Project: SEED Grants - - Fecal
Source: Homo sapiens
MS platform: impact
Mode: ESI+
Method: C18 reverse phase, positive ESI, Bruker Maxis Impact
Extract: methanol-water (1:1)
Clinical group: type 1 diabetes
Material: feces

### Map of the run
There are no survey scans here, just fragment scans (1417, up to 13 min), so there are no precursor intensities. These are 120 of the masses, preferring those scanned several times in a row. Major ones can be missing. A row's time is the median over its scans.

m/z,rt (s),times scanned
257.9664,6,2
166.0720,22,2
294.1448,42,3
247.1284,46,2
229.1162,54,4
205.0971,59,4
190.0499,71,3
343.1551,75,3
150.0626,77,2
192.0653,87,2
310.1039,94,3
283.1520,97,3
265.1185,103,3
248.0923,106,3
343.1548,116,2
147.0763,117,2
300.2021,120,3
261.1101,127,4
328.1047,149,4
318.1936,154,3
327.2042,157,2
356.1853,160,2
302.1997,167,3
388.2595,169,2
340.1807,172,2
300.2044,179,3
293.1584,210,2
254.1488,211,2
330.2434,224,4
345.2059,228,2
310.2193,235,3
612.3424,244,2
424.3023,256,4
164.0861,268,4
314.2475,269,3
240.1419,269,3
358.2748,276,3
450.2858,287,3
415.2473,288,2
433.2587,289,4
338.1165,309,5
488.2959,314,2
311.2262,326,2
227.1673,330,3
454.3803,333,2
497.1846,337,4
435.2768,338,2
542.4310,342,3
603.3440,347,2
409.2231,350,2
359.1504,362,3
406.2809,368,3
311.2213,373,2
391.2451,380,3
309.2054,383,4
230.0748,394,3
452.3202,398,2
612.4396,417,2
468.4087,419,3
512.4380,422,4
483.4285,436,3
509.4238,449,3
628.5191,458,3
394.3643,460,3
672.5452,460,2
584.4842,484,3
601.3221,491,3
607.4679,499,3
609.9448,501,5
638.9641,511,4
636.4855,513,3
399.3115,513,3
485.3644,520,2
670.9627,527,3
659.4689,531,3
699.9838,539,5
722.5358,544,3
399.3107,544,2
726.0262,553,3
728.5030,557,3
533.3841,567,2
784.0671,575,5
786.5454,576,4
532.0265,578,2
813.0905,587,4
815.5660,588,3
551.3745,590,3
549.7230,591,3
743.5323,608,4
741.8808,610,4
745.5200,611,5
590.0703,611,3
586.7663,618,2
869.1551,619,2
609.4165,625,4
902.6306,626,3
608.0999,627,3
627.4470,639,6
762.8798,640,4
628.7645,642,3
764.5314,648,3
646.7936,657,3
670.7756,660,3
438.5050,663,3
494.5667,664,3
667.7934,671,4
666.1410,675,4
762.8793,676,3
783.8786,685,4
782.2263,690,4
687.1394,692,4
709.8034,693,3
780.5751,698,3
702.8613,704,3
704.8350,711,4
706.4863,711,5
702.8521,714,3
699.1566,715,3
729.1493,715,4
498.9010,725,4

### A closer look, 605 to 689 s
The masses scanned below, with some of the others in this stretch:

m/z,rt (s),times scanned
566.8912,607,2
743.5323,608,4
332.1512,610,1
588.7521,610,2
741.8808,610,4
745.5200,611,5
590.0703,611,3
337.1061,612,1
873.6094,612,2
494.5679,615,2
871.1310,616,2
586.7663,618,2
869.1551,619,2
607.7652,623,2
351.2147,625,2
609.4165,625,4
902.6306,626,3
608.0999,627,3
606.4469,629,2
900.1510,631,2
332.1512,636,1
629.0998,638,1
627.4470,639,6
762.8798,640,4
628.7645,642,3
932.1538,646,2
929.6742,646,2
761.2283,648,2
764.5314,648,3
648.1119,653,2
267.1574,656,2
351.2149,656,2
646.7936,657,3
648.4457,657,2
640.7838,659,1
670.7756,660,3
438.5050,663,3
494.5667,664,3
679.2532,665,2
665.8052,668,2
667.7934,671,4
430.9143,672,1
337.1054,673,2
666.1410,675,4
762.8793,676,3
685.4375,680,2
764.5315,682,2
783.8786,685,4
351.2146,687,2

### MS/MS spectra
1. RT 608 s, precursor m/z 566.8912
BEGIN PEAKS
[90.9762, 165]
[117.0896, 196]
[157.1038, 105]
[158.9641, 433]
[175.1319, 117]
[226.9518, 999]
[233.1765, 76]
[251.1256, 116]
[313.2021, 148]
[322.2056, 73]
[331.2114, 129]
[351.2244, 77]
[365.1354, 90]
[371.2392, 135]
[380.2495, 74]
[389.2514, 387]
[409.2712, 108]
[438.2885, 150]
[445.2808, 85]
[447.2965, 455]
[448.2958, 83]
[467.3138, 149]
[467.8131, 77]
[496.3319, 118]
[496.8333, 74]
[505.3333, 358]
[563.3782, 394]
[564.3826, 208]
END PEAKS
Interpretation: Likely salt cluster ion. This scan alone may not settle the call.

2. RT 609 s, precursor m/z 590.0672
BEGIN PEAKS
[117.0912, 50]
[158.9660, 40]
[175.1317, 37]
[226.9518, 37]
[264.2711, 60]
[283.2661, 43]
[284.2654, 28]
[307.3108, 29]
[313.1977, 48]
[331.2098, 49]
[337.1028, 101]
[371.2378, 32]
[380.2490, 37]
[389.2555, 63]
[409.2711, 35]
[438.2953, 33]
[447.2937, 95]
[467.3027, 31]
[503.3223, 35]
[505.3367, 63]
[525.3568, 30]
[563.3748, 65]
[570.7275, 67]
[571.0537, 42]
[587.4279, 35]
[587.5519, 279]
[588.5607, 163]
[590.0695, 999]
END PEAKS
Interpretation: Likely inorganic or metal-containing ion. This scan alone may not settle the call.

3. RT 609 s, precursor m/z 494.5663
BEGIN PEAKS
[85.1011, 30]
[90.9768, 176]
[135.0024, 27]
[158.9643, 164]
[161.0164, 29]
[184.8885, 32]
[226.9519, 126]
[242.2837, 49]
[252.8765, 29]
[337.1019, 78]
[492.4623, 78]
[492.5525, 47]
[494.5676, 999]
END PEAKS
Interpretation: Likely inorganic or metal-containing ion.

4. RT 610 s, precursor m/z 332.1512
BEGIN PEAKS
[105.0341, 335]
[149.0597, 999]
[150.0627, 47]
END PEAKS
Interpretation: [M+NH4]+ of C18H18O5; probably Diethylene glycol dibenzoate, O=C(OCCOCCOC(=O)c1ccccc1)c1ccccc1 or a near isomer. Class: Benzene and substituted derivatives.
Possible structures for C18H18O5 [M+NH4]+ (probability): Diethylene glycol dibenzoate, O=C(OCCOCCOC(=O)c1ccccc1)c1ccccc1 49%; not listed 51%
Assigned peaks: 105.0341 = C7H5O+; 149.0597 = C9H9O2+ (C9H13NO3 lost)

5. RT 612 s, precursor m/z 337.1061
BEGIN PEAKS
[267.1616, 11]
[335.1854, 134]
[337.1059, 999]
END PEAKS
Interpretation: Elutes with scan 4, and the two masses fit one molecule, C18H18O5, as [M+NH4]+ there and [M+Na]+ here. That would make the ion C18H18NaO5+.

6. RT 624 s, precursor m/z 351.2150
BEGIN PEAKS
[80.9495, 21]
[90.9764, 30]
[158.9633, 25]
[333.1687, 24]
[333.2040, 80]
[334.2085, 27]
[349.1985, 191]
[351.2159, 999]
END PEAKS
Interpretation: Tentative composition C18H32NaO5+.

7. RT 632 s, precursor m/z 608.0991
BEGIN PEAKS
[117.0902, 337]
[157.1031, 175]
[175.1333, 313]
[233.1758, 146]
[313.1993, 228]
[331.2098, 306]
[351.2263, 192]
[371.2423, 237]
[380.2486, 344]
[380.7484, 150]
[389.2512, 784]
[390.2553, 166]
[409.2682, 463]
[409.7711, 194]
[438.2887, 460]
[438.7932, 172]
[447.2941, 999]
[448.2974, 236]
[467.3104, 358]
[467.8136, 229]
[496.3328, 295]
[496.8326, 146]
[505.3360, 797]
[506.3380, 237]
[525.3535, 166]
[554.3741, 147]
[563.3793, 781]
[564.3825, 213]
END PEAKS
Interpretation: Likely inorganic or metal-containing ion. This scan alone may not settle the call.

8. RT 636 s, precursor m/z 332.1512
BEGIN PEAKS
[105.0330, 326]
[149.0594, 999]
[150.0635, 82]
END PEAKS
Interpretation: [M+NH4]+ of C18H18O5; probably Diethylene glycol dibenzoate, O=C(OCCOCCOC(=O)c1ccccc1)c1ccccc1 or a near isomer. Class: Benzene and substituted derivatives.
Possible structures for C18H18O5 [M+NH4]+ (probability): Diethylene glycol dibenzoate, O=C(OCCOCCOC(=O)c1ccccc1)c1ccccc1 49%; not listed 51%
Assigned peaks: 105.0330 = C7H5O+; 149.0594 = C9H9O2+ (C9H13NO3 lost)

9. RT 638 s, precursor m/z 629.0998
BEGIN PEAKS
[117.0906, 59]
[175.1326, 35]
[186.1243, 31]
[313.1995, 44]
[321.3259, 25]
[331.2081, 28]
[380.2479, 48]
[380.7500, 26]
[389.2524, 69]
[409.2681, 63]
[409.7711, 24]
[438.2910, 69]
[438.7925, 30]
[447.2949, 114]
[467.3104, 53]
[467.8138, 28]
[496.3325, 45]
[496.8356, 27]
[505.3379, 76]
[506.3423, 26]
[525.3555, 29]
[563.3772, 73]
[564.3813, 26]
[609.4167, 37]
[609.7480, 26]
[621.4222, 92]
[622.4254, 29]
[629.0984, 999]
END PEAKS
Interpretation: Likely inorganic or metal-containing ion. This scan alone may not settle the call.

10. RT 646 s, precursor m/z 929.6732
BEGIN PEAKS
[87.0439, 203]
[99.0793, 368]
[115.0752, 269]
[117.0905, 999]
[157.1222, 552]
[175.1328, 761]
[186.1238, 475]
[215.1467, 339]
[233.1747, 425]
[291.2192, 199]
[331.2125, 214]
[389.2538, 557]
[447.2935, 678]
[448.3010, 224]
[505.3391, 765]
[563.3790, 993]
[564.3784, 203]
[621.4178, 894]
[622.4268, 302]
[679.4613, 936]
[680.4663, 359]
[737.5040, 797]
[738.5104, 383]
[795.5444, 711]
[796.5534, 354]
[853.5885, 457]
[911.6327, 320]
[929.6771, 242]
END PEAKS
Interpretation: By mass alone: 87.0439 C4H7O2+. Formula: undetermined. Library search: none.

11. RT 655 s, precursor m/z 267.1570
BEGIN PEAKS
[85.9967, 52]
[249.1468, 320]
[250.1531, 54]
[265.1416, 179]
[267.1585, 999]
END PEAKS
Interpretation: [M+Na]+ of C13H24O4; a weak lead is Brassylic acid, O=C(O)CCCCCCCCCCCC(=O)O or something close to it.
Possible structures for C13H24O4 [M+Na]+ (probability): Brassylic acid, O=C(O)CCCCCCCCCCCC(=O)O 30%; 7-Megastigmene-3,5,6,9-tetraol, CC(O)C=CC1(O)C(C)(C)CC(O)CC1(C)O 3%; not listed 67%
Assigned peaks: 249.1468 = C13H22NaO3+ (H2O lost); 267.1585 = C13H24NaO4+ (precursor)

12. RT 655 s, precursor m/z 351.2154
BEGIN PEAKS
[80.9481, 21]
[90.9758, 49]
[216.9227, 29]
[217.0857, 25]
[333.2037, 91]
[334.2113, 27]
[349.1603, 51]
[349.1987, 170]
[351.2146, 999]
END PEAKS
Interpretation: Ion C18H32NaO5+, likely [M+Na]+ of C18H32O5; structure open.

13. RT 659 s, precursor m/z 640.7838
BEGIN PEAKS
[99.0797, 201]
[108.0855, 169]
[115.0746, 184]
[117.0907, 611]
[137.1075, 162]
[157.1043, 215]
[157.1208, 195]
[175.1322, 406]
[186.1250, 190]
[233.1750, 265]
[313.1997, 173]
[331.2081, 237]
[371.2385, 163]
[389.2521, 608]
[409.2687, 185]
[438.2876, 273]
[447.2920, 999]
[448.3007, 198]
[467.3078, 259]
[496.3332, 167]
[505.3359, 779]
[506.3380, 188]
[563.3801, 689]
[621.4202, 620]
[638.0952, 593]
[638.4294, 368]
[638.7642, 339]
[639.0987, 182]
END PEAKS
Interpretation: By mass alone: 137.1075 C8H13N2+. Formula: undetermined. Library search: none.

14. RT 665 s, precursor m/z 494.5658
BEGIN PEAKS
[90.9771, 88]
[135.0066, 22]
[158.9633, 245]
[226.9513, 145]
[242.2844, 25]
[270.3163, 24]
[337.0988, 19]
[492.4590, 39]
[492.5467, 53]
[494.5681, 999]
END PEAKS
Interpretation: Likely inorganic or metal-containing ion. This scan alone may not settle the call.

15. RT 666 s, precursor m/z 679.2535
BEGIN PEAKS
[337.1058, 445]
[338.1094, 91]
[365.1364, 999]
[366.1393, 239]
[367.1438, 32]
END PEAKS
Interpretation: Ranked ion formulas (unconfirmed): C40H39O10+, score 0.35. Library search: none.

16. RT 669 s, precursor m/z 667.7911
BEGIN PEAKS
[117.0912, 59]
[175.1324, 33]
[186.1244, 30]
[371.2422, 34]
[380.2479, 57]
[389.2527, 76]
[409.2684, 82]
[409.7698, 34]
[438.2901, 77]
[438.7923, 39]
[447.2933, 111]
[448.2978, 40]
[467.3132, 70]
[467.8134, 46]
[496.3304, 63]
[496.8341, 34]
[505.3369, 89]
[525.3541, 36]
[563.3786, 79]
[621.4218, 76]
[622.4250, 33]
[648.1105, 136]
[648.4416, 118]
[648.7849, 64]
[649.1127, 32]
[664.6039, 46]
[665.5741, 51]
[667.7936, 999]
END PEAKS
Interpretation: Likely inorganic or metal-containing ion. This scan alone may not settle the call.

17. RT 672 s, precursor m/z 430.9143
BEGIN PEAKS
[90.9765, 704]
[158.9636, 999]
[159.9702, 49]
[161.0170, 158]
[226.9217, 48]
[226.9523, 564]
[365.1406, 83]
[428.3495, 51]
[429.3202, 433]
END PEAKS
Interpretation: Likely salt cluster ion.

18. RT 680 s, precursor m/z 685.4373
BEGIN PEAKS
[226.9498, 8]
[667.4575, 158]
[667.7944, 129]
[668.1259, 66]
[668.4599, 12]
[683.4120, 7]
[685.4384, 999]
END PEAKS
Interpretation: Tentative composition C42H63NaO4P+. This ion alone may not settle the call.

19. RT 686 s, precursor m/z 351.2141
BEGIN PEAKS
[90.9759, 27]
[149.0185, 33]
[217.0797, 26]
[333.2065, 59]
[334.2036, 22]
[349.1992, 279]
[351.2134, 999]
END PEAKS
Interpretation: Tentative composition C18H32NaO5+.

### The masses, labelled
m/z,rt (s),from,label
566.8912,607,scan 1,probably a salt cluster ion
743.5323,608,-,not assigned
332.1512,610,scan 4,"likely Diethylene glycol dibenzoate or an isomer, C18H18O5 [M+NH4]+, usually a lab contaminant"
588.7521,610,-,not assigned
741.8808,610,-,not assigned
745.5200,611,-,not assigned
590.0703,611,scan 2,probably an inorganic or metal-containing ion
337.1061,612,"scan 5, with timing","probably [M+Na]+ of the molecule that gives 332.1512 (likely Diethylene glycol dibenzoate or an isomer), usually a lab contaminant"
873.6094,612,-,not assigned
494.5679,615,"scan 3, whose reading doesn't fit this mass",not assigned
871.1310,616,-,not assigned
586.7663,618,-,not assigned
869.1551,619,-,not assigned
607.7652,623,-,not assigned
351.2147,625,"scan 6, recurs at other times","tentatively C18H32NaO5+ (perhaps background, or a peak's tail)"
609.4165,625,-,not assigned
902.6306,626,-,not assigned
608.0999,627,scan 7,probably an inorganic or metal-containing ion
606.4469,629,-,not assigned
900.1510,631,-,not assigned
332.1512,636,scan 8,"likely Diethylene glycol dibenzoate or an isomer, C18H18O5 [M+NH4]+, usually a lab contaminant"
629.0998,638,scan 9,probably an inorganic or metal-containing ion
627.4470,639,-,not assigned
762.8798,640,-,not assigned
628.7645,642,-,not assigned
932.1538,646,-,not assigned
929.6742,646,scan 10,not assigned
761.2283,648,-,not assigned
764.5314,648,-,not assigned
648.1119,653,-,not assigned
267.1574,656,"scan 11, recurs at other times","tentatively Brassylic acid or an isomer, C13H24O4 [M+Na]+, usually a lab contaminant (perhaps background, or a peak's tail)"
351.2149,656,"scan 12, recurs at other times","probably C18H32O5 [M+Na]+ (perhaps background, or a peak's tail)"
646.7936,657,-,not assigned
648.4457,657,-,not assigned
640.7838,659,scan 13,not assigned
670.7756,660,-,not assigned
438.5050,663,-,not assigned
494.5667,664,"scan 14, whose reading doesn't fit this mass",not assigned
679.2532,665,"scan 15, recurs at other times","not assigned (perhaps background, or a peak's tail)"
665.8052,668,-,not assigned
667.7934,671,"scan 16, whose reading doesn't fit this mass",not assigned
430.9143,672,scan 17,probably a salt cluster ion
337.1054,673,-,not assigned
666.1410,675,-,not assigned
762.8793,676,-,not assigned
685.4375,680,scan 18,tentatively C42H63NaO4P+
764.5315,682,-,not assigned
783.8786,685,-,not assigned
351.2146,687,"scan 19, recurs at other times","tentatively C18H32NaO5+ (perhaps background, or a peak's tail)"

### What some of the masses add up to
- At 610 s, 2 masses probably come from one molecule, likely Diethylene glycol dibenzoate or an isomer (C18H18O5), usually a lab contaminant: 332.1512 [M+NH4]+ and 337.1061 [M+Na]+.